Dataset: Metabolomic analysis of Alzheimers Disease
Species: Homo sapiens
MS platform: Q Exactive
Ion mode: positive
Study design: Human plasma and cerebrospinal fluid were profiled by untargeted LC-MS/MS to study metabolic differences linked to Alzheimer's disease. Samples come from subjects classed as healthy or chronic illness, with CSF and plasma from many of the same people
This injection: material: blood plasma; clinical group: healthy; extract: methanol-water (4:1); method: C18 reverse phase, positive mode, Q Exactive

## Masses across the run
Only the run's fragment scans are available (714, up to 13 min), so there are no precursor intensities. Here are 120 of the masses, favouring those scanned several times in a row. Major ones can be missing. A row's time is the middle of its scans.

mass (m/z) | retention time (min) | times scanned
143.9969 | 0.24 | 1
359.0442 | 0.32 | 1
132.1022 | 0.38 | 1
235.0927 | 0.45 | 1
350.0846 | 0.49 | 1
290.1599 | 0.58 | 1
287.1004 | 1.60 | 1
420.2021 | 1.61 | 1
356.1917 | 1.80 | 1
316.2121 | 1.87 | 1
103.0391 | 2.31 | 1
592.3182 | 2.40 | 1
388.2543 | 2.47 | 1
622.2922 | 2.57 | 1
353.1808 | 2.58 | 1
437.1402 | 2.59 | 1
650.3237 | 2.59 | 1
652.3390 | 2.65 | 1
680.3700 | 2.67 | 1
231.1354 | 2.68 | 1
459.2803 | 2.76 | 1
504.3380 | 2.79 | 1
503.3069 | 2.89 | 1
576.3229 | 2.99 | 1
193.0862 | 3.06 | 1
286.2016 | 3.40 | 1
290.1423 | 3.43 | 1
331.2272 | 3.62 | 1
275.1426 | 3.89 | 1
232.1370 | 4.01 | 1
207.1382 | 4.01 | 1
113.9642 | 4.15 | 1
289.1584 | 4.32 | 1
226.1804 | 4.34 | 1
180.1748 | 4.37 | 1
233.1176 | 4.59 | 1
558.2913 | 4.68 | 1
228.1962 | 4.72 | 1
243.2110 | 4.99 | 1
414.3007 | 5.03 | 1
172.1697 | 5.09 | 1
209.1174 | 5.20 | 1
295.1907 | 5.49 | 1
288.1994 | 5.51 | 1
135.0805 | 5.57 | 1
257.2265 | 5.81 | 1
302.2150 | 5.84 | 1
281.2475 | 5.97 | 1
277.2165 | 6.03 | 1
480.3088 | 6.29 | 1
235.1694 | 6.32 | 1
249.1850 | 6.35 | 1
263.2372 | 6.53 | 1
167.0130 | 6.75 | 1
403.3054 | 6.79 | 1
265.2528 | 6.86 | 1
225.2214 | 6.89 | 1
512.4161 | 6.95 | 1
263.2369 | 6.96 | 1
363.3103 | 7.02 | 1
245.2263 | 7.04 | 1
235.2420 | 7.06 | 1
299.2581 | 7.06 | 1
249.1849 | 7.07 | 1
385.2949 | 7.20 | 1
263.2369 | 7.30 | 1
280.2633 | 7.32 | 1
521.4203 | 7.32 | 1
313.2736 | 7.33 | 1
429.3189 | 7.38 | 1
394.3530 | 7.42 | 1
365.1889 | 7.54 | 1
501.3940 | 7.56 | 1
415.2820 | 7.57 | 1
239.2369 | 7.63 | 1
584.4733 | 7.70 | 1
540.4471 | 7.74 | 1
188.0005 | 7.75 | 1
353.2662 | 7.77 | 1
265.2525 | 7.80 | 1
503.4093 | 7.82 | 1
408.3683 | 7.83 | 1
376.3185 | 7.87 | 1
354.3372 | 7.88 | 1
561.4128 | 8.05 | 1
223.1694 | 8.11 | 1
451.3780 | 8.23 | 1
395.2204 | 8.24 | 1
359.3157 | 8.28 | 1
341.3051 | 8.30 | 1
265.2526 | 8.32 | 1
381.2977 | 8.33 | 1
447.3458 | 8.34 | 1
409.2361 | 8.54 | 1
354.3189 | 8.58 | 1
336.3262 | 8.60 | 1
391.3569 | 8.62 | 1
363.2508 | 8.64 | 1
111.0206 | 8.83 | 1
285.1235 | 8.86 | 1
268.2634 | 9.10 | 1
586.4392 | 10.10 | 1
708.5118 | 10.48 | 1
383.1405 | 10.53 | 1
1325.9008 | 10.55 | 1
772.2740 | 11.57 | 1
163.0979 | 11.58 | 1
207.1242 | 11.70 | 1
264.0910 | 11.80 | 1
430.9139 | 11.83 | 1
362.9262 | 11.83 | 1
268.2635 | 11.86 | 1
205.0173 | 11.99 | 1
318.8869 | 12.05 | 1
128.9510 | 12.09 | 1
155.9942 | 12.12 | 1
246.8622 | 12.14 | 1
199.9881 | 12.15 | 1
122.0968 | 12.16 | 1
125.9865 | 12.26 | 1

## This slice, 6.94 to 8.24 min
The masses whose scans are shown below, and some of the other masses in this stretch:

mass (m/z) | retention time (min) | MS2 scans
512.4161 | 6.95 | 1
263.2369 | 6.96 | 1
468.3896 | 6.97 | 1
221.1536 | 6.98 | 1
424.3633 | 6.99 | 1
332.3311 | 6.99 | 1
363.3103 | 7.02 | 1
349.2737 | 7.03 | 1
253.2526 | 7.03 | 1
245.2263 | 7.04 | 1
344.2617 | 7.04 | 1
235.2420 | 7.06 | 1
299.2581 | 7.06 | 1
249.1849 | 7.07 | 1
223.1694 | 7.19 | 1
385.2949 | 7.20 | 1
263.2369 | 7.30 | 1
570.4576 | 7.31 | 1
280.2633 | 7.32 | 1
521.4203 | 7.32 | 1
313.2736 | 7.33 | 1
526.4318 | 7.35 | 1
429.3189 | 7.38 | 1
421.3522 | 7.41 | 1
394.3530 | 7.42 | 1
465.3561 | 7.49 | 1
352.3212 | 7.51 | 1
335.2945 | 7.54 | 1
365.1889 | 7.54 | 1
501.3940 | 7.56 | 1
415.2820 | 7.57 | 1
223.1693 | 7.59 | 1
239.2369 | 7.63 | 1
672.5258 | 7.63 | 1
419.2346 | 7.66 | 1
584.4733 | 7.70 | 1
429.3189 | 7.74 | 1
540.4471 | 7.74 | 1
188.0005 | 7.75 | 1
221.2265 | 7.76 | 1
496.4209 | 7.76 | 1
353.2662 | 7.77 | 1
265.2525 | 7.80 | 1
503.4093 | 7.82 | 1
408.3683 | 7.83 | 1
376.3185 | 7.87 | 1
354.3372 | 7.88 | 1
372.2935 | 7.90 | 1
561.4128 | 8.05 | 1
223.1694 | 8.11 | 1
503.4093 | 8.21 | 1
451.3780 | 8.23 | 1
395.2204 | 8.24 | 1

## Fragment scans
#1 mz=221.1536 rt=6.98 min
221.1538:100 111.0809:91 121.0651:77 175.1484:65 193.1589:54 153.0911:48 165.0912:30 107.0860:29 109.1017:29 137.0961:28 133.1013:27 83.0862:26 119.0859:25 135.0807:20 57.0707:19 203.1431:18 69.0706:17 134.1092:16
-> Composition C14H21O2+; not identified further. Confidence 1.00.
Peak assignments: 57.0707 C4H9+; 69.0706 C5H9+; 83.0862 C6H11+; 107.0860 C8H11+; 109.1017 C8H13+; 111.0809 C7H11O+; 119.0859 C9H11+; 121.0651 C8H9O+; 133.1013 C10H13+ (loss of C4H8O2); 134.1092 C10H14+•; 135.0807 C9H11O+ (loss of C5H10O); 137.0961 C9H13O+ (loss of C5H8O); 153.0911 C9H13O2+ (loss of C5H8); 165.0912 C10H13O2+ (loss of C4H8); 175.1484 C13H19+ (loss of CH2O2); 193.1589 C13H21O+ (loss of CO); 203.1431 C14H19O+ (loss of H2O); 221.1538 C14H21O2+ precursor

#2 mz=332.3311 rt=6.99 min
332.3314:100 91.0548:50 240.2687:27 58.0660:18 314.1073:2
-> [M]+ of C23H42N: Benzyl-dimethyl-tetradecylammonium, CCCCCCCCCCCCCC[N+](C)(C)Cc1ccccc1, or an isomer much like it. Confidence 0.96. Likely class: Benzene and substituted derivatives.
Peak assignments: 58.0660 C3H8N+; 91.0548 C7H7+; 240.2687 C16H34N+ (loss of C7H8); 332.3314 C23H42N+ precursor

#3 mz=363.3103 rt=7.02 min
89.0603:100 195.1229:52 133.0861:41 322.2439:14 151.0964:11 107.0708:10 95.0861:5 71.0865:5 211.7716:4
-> C20H43O5+; most likely C20H42O5 as [M+H]+. No structure assigned. Confidence 0.97.
Peak assignments: 71.0865 C5H11+; 95.0861 C7H11+; 107.0708 C4H11O3+; 151.0964 C6H15O4+; 195.1229 C8H19O5+

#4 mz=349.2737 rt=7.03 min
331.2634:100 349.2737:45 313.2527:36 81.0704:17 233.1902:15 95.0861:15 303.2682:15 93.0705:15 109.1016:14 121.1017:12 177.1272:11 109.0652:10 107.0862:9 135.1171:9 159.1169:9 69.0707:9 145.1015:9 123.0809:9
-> Composition C22H37O3+; not identified further. Confidence 1.00.
Peak assignments: 69.0707 C5H9+; 81.0704 C6H9+; 93.0705 C7H9+; 95.0861 C7H11+; 107.0862 C8H11+; 109.0652 C7H9O+; 109.1016 C8H13+; 121.1017 C9H13+; 123.0809 C8H11O+; 135.1171 C10H15+; 145.1015 C11H13+; 159.1169 C12H15+; 177.1272 C12H17O+; 233.1902 C16H25O+; 331.2634 C22H35O2+ (loss of H2O); 349.2737 C22H37O3+ precursor
Structure candidates for C22H38O4 [M+H-H2O]+, most likely first: 7-[2-(3-hydroxydec-1-enyl)-5-oxocyclopentyl]heptanoic acid, CCCCCCCC(O)C=CC1CCC(=O)C1CCCCCCC(=O)O 0.12; CCCCCC(O)C=CC1CCC(=O)C1CCCCC(C)(C)CC(=O)O 0.08; none of these 0.80

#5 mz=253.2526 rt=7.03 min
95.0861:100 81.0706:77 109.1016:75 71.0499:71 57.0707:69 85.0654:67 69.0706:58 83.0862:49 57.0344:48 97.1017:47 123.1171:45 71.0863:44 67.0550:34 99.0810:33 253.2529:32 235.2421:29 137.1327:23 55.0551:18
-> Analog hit: FA 16:1 | [M+H-H2O]+ | delta +16.0313 | +CH4. That gives C17H33O+. Treat the relationship as a lead only.
Peak assignments: 55.0551 C4H7+; 57.0344 C3H5O+; 57.0707 C4H9+; 67.0550 C5H7+; 69.0706 C5H9+; 71.0499 C4H7O+; 71.0863 C5H11+; 81.0706 C6H9+; 83.0862 C6H11+; 85.0654 C5H9O+; 95.0861 C7H11+; 97.1017 C7H13+; 99.0810 C6H11O+; 109.1016 C8H13+; 123.1171 C9H15+; 137.1327 C10H17+; 235.2421 C17H31+ (loss of H2O); 253.2529 C17H33O+ precursor

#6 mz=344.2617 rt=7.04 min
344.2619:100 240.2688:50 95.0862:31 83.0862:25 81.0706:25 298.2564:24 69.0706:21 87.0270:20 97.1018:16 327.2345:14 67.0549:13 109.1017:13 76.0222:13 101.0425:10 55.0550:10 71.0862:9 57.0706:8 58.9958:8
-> C19H38NO2S+; most likely C19H37NO2S as [M+H]+. No structure assigned. Confidence 0.98.
Peak assignments: 55.0550 C4H7+; 57.0706 C4H9+; 58.9958 C2H3S+; 67.0549 C5H7+; 69.0706 C5H9+; 71.0862 C5H11+; 76.0222 C2H6NS+; 81.0706 C6H9+; 83.0862 C6H11+; 87.0270 C4H7S+; 95.0862 C7H11+; 97.1018 C7H13+; 101.0425 C5H9S+; 109.1017 C8H13+; 240.2688 C16H34N+; 344.2619 C19H38NO2S+ precursor
Structure candidates for C19H37NO2S [M+H]+, most likely first: CCCCCCCCCCCCCCCC1NC(C(=O)O)CS1 (in silico) 0.21; none of these 0.79

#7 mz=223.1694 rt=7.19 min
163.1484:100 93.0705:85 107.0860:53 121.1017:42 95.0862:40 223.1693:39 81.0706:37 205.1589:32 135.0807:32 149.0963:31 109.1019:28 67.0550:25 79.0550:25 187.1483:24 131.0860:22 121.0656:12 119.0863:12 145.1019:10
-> Composition C14H23O2+; not identified further. Confidence 1.00.
Peak assignments: 67.0550 C5H7+; 79.0550 C6H7+; 81.0706 C6H9+; 93.0705 C7H9+; 95.0862 C7H11+; 107.0860 C8H11+; 109.1019 C8H13+; 119.0863 C9H11+; 121.0656 C8H9O+; 121.1017 C9H13+; 135.0807 C9H11O+ (loss of C5H12O); 145.1019 C11H13+; 149.0963 C10H13O+ (loss of C4H10O); 163.1484 C12H19+ (loss of C2H4O2); 187.1483 C14H19+ (loss of 2 H2O); 205.1589 C14H21O+ (loss of H2O); 223.1693 C14H23O2+ precursor

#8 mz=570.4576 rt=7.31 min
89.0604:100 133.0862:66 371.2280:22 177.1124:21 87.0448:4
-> C29H64NO9+; most likely C29H60O9 as [M+NH4]+. No structure assigned. Confidence 0.96.
Peak assignments: 87.0448 C4H7O2+; 89.0604 C4H9O2+; 133.0862 C6H13O3+; 177.1124 C8H17O4+; 371.2280 C16H35O9+
Structure candidates for C29H60O9 [M+NH4]+, most likely first: CCCCCCCCCCCC(C)OCCOCCOCCOCCOCCOCCOCCOCCO 0.26; CCCCCCCCCCCCCOCCOCCOCCOCCOCCOCCOCCOCCO 0.14; CCCCCCCCCCC(CC)OCCOCCOCCOCCOCCOCCOCCOCCO (in silico) 0.04; CCCCCCC(CCCCCC)OCCOCCOCCOCCOCCOCCOCCOCCO (in silico) 0.03; none of these 0.53

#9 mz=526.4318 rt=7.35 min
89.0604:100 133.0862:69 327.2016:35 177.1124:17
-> C27H60NO8+; most likely C27H56O8 as [M+NH4]+. No structure assigned. Confidence 0.99.
Peak assignments: 327.2016 C14H31O8+
Structure candidates for C27H56O8 [M+NH4]+, most likely first: CCCCCCCCCCCCCOCCOCCOCCOCCOCCOCCOCCO 0.19; CCCCCCCCCCCC(C)OCCOCCOCCOCCOCCOCCOCCO (in silico) 0.10; none of these 0.71

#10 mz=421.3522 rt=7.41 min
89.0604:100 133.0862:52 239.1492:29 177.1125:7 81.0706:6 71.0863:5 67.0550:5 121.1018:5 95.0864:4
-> C23H49O6+; most likely C23H48O6 as [M+H]+. No structure assigned. Confidence 0.96.
Peak assignments: 67.0550 C5H7+; 71.0863 C5H11+; 81.0706 C6H9+; 95.0864 C7H11+; 121.1018 C9H13+; 239.1492 C10H23O6+
Structure candidates for C23H48O6 [M+H]+, most likely first: 2-[2-[2-[2-(2-tridecoxyethoxy)ethoxy]ethoxy]ethoxy]ethanol, CCCCCCCCCCCCCOCCOCCOCCOCCOCCO 0.16; CCCCCCCCCCCC(C)OCCOCCOCCOCCOCCO (in silico) 0.08; none of these 0.76

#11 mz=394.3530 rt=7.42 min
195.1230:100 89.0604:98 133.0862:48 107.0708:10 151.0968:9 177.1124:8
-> C21H48NO5+; most likely C21H44O5 as [M+NH4]+. No structure assigned. Confidence 0.98.
Peak assignments: 107.0708 C4H11O3+; 151.0968 C6H15O4+; 195.1230 C8H19O5+
Structure candidates for C21H44O5 [M+NH4]+, most likely first: 2-[2-[2-(2-tridecoxyethoxy)ethoxy]ethoxy]ethanol, CCCCCCCCCCCCCOCCOCCOCCOCCO 0.13; 2-[2-[2-(2-tridecan-7-yloxyethoxy)ethoxy]ethoxy]ethanol, CCCCCCC(CCCCCC)OCCOCCOCCOCCO 0.06; CCCCCCCCCCCC(C)OCCOCCOCCOCCO (in silico) 0.04; none of these 0.77

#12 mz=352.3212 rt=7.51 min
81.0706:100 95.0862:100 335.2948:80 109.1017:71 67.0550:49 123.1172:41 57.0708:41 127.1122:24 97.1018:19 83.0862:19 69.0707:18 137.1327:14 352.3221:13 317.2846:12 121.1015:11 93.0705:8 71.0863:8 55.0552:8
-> A weak lead: FA 22:3, C22H38O2, [M+NH4]+. Confidence 0.51.
Peak assignments: 55.0552 C4H7+; 57.0708 C4H9+; 67.0550 C5H7+; 69.0707 C5H9+; 71.0863 C5H11+; 81.0706 C6H9+; 83.0862 C6H11+; 93.0705 C7H9+; 95.0862 C7H11+; 97.1018 C7H13+; 109.1017 C8H13+; 121.1015 C9H13+; 123.1172 C9H15+; 127.1122 C8H15O+; 137.1327 C10H17+; 317.2846 C22H37O+ (loss of H2O + NH3); 335.2948 C22H39O2+ (loss of NH3); 352.3221 C22H42NO2+ precursor

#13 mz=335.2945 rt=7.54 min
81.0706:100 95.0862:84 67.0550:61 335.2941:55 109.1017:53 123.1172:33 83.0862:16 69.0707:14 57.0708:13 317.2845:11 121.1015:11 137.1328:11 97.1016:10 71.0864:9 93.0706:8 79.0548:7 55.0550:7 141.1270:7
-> Comes out with scan 12, and together they fit one molecule, C22H38O2, as [M+NH4]+ there and [M+H]+ here. That would make the ion C22H39O2+.
Peak assignments: 55.0550 C4H7+; 57.0708 C4H9+; 67.0550 C5H7+; 69.0707 C5H9+; 71.0864 C5H11+; 79.0548 C6H7+; 81.0706 C6H9+; 83.0862 C6H11+; 93.0706 C7H9+; 95.0862 C7H11+; 97.1016 C7H13+; 109.1017 C8H13+; 121.1015 C9H13+; 123.1172 C9H15+; 137.1328 C10H17+; 141.1270 C9H17O+; 317.2845 C22H37O+ (loss of H2O); 335.2941 C22H39O2+ precursor

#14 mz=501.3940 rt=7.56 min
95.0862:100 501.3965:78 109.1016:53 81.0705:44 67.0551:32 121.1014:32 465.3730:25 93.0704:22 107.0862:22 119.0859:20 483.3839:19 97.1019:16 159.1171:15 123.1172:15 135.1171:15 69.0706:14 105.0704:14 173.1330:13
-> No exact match. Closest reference: Dipterocarpol, CC(C)=CCCC(C)(O)C1CCC2(C)C1CCC1C3(C)CCC(=O)C(C)(C)C3CCC12C ([M+H]+ 443.3884), shifted by +58.0055 (+C2H2O2). Likely C32H52O4, observed as [M+H]+. The scaffold is a hypothesis.
Peak assignments: 67.0551 C5H7+; 69.0706 C5H9+; 81.0705 C6H9+; 93.0704 C7H9+; 95.0862 C7H11+; 105.0704 C8H9+; 107.0862 C8H11+; 109.1016 C8H13+; 119.0859 C9H11+; 121.1014 C9H13+; 123.1172 C9H15+; 135.1171 C10H15+; 159.1171 C12H15+; 173.1330 C13H17+; 465.3730 C32H49O2+ (loss of 2 H2O); 483.3839 C32H51O3+ (loss of H2O); 501.3965 C32H53O4+ precursor

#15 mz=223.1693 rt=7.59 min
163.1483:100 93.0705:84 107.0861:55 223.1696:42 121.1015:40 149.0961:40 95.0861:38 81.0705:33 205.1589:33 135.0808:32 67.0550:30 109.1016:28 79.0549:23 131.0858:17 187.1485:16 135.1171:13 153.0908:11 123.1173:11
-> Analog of Sclareolide (CC1(C)CCCC2(C)C1CCC1(C)OC(=O)CC12); mass difference -28.0313, -C2H4. Likely C14H22O2, observed as [M+H]+. Treat the relationship as a lead only.
Peak assignments: 67.0550 C5H7+; 79.0549 C6H7+; 81.0705 C6H9+; 93.0705 C7H9+; 95.0861 C7H11+; 107.0861 C8H11+; 109.1016 C8H13+; 121.1015 C9H13+; 123.1173 C9H15+; 135.0808 C9H11O+ (loss of C5H12O); 135.1171 C10H15+ (loss of C4H8O2); 149.0961 C10H13O+ (loss of C4H10O); 153.0908 C9H13O2+ (loss of C5H10); 163.1483 C12H19+ (loss of C2H4O2); 187.1485 C14H19+ (loss of 2 H2O); 205.1589 C14H21O+ (loss of H2O); 223.1696 C14H23O2+ precursor

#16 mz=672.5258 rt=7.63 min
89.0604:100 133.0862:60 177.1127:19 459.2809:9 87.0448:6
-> C34H74NO11+; most likely C34H70O11 as [M+NH4]+. No structure assigned. Confidence 0.93.
Peak assignments: 87.0448 C4H7O2+; 89.0604 C4H9O2+; 133.0862 C6H13O3+; 177.1127 C8H17O4+; 459.2809 C20H43O11+
Structure candidates for C34H70O11 [M+NH4]+, most likely first: CCCCCCCCCCCCCCOCCOCCOCCOCCOCCOCCOCCOCCOCCOCCO 0.28; CCCCCCCCCCCCC(C)OCCOCCOCCOCCOCCOCCOCCOCCOCCOCCO (in silico) 0.05; none of these 0.67

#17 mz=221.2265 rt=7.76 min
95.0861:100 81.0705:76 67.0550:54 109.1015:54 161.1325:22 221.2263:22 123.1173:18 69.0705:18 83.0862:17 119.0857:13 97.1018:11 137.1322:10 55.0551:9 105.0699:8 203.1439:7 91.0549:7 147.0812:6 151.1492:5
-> Composition C16H29+; not identified further. Confidence 1.00.
Peak assignments: 55.0551 C4H7+; 67.0550 C5H7+; 69.0705 C5H9+; 81.0705 C6H9+; 83.0862 C6H11+; 95.0861 C7H11+; 97.1018 C7H13+; 109.1015 C8H13+; 123.1173 C9H15+ (loss of C7H14); 137.1322 C10H17+ (loss of C6H12); 151.1492 C11H19+ (loss of C5H10); 221.2263 C16H29+ precursor

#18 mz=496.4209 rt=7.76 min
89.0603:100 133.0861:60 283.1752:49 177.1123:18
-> C26H58NO7+; most likely C26H54O7 as [M+NH4]+. No structure assigned. Confidence 0.92. Likely class: Organooxygen compounds.

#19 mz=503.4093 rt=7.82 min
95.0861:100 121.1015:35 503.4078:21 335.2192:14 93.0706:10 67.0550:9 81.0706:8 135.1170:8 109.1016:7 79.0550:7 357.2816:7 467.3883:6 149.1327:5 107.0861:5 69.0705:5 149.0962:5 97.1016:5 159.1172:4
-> Level 4: C32H54O4 | [M+H]+.
Peak assignments: 67.0550 C5H7+; 69.0705 C5H9+; 79.0550 C6H7+; 81.0706 C6H9+; 93.0706 C7H9+; 95.0861 C7H11+; 97.1016 C7H13+; 107.0861 C8H11+; 109.1016 C8H13+; 121.1015 C9H13+; 135.1170 C10H15+; 149.0962 C10H13O+; 149.1327 C11H17+; 159.1172 C12H15+; 503.4078 C32H55O4+ precursor

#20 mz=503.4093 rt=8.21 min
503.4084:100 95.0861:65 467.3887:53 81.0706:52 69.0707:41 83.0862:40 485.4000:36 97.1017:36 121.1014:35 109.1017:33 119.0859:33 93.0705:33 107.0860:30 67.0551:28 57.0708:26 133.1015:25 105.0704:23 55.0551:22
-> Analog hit: Panaxatriol | CC1(C)CCCC(C)(C2CCC3(C)C2C(O)CC2C4(C)CCC(O)C(C)(C)C4C(O)CC23C)O1 | [M+H-H2O]+ | delta +44.0262 | +C2H4O. That gives C32H55O4+. Treat the relationship as a lead only.
Peak assignments: 57.0708 C4H9+; 67.0551 C5H7+; 69.0707 C5H9+; 81.0706 C6H9+; 83.0862 C6H11+; 93.0705 C7H9+; 95.0861 C7H11+; 105.0704 C8H9+; 107.0860 C8H11+; 109.1017 C8H13+; 119.0859 C9H11+; 121.1014 C9H13+; 133.1015 C10H13+; 467.3887 C32H51O2+ (loss of 2 H2O); 485.4000 C32H53O3+ (loss of H2O); 503.4084 C32H55O4+ precursor

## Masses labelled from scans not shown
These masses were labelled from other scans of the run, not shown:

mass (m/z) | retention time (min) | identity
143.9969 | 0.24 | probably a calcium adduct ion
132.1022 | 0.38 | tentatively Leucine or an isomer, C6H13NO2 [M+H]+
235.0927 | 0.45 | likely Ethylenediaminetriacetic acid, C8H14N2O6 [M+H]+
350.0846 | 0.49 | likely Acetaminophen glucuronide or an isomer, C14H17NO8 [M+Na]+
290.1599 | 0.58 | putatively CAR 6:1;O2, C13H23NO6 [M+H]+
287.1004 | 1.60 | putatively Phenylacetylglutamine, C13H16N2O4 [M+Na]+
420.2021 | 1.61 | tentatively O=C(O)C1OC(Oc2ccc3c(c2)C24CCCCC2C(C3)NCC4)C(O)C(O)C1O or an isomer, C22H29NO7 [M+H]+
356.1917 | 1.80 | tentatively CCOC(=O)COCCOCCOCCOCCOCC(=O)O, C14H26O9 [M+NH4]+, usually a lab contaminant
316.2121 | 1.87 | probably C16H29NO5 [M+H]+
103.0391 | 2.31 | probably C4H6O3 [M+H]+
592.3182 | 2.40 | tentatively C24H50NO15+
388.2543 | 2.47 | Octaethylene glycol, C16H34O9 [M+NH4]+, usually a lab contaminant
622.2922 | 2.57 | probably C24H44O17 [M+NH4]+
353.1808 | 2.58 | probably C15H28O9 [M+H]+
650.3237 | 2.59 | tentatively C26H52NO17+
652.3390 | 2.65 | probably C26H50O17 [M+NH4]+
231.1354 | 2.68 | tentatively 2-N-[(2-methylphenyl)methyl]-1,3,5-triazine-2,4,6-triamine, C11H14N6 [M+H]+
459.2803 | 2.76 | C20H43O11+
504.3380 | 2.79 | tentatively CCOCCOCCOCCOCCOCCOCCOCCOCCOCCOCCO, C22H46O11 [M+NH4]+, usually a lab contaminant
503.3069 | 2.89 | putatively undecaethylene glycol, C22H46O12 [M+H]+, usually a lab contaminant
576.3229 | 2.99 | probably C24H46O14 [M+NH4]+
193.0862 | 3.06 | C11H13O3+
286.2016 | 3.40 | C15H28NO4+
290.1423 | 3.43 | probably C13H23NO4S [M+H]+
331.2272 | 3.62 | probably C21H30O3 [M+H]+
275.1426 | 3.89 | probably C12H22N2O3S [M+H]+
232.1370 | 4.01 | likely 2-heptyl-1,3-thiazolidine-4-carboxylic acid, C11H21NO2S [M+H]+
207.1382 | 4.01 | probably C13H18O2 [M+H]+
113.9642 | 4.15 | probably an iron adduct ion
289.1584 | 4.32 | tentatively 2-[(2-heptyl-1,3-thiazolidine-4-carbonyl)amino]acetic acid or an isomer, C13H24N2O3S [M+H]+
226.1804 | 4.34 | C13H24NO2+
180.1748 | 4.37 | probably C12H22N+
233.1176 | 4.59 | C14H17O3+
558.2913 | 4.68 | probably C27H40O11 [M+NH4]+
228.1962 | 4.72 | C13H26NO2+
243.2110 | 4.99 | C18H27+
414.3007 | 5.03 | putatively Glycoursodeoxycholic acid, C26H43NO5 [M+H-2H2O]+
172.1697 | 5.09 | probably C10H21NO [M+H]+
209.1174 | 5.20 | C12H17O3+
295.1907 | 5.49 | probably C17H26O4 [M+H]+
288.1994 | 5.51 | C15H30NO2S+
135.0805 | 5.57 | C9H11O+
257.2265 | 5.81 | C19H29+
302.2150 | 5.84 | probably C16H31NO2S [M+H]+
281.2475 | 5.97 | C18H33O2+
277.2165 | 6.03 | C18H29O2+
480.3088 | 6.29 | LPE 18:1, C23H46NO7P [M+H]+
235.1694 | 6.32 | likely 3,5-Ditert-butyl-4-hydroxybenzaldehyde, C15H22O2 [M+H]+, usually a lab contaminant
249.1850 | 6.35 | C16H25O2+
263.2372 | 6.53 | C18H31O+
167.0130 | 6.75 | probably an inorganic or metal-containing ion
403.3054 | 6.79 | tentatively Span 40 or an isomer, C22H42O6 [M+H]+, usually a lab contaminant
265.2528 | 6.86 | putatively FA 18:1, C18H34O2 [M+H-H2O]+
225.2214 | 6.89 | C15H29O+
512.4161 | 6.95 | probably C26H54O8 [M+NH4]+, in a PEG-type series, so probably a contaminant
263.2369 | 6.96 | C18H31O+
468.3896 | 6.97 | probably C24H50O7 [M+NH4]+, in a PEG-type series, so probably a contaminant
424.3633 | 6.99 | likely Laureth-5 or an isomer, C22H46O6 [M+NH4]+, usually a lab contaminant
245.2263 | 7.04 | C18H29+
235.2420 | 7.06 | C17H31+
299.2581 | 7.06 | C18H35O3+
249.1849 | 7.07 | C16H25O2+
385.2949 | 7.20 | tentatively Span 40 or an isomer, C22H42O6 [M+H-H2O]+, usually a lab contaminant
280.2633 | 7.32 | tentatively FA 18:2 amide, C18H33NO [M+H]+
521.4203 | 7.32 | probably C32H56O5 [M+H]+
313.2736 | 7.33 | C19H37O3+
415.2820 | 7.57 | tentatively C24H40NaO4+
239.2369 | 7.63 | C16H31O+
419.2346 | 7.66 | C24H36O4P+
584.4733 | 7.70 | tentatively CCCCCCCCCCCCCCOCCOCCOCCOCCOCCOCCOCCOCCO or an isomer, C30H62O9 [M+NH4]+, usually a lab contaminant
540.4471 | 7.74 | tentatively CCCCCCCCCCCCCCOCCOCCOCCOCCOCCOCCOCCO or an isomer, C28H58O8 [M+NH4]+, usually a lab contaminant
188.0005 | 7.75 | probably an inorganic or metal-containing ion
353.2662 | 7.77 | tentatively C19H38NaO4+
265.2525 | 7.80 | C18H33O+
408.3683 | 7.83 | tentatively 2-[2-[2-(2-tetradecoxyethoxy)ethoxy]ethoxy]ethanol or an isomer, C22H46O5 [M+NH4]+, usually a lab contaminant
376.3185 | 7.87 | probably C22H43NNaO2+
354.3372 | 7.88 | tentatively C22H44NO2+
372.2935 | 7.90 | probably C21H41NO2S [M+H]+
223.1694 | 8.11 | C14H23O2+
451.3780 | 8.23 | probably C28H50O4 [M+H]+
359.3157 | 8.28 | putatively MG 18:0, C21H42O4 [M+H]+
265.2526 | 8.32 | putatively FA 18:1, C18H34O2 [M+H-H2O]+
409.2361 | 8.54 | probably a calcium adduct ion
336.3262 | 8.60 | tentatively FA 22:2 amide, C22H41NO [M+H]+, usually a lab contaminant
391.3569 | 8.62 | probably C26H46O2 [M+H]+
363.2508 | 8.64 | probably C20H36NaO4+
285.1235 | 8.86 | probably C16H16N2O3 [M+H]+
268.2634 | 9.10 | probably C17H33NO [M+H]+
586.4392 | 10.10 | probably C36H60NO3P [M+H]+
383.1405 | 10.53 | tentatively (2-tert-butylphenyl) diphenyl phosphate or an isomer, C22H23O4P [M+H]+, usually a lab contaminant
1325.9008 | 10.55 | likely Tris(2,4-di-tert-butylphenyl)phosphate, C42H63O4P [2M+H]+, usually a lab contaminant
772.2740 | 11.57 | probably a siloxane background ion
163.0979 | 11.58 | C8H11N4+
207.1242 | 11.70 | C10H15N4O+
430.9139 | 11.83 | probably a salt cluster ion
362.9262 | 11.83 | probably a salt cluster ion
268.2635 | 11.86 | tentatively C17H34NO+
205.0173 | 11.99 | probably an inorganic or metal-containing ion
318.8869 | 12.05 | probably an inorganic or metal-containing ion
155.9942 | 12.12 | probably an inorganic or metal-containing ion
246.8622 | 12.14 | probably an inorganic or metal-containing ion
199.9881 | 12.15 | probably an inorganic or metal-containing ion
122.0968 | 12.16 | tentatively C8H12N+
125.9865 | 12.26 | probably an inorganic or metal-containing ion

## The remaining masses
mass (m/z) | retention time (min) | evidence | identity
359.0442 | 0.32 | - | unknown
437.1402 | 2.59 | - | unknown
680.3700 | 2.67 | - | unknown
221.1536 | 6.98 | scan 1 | C14H21O2+
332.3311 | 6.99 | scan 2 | Benzyl-dimethyl-tetradecylammonium or an isomer, C23H42N [M]+, usually a lab contaminant
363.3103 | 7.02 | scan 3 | probably C20H42O5 [M+H]+
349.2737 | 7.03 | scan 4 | C22H37O3+
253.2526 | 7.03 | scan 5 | C17H33O+
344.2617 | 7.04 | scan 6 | probably C19H37NO2S [M+H]+
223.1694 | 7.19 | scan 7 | C14H23O2+
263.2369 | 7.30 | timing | probably [M+H-NH3]+ of the molecule that gives 280.2633 (tentatively FA 18:2 amide)
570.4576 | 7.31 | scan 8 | probably C29H60O9 [M+NH4]+, in a PEG-type series, so probably a contaminant
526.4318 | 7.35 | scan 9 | probably C27H56O8 [M+NH4]+, in a PEG-type series, so probably a contaminant
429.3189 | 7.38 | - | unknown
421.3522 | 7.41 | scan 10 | probably C23H48O6 [M+H]+
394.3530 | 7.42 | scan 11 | probably C21H44O5 [M+NH4]+, in a PEG-type series, so probably a contaminant
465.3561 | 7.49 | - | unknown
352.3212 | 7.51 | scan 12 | tentatively FA 22:3, C22H38O2 [M+NH4]+
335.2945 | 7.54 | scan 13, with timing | probably [M+H]+ of the molecule that gives 352.3212 (tentatively FA 22:3)
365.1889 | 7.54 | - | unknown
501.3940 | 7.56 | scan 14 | probably C32H52O4 [M+H]+
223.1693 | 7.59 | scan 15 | probably C14H22O2 [M+H]+
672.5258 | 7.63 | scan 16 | probably C34H70O11 [M+NH4]+, in a PEG-type series, so probably a contaminant
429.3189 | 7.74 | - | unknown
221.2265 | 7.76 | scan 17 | C16H29+
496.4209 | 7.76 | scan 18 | probably C26H54O7 [M+NH4]+, in a PEG-type series, so probably a contaminant
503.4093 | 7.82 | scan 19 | probably C32H54O4 [M+H]+
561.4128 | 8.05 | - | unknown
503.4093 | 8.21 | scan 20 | C32H55O4+
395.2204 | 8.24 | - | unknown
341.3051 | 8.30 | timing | probably [M+H-H2O]+ of the molecule that gives 359.3157 (putatively MG 18:0)
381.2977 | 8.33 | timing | probably [M+Na]+ of the molecule that gives 359.3157 (putatively MG 18:0)
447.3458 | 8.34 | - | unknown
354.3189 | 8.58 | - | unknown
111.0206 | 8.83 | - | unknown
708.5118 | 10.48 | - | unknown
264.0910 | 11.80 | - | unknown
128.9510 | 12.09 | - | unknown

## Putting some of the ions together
- At 7.32 min, 2 masses probably come from one molecule, tentatively FA 18:2 amide (C18H33NO): 280.2633 [M+H]+ and 263.2369 [M+H-NH3]+.
- At 7.51 min, 2 masses probably come from one molecule, tentatively FA 22:3 (C22H38O2): 352.3212 [M+NH4]+ and 335.2945 [M+H]+.
- At 8.28 min, 3 masses probably come from one molecule, putatively MG 18:0 (C21H42O4): 359.3157 [M+H]+, 381.2977 [M+Na]+ and 341.3051 [M+H-H2O]+.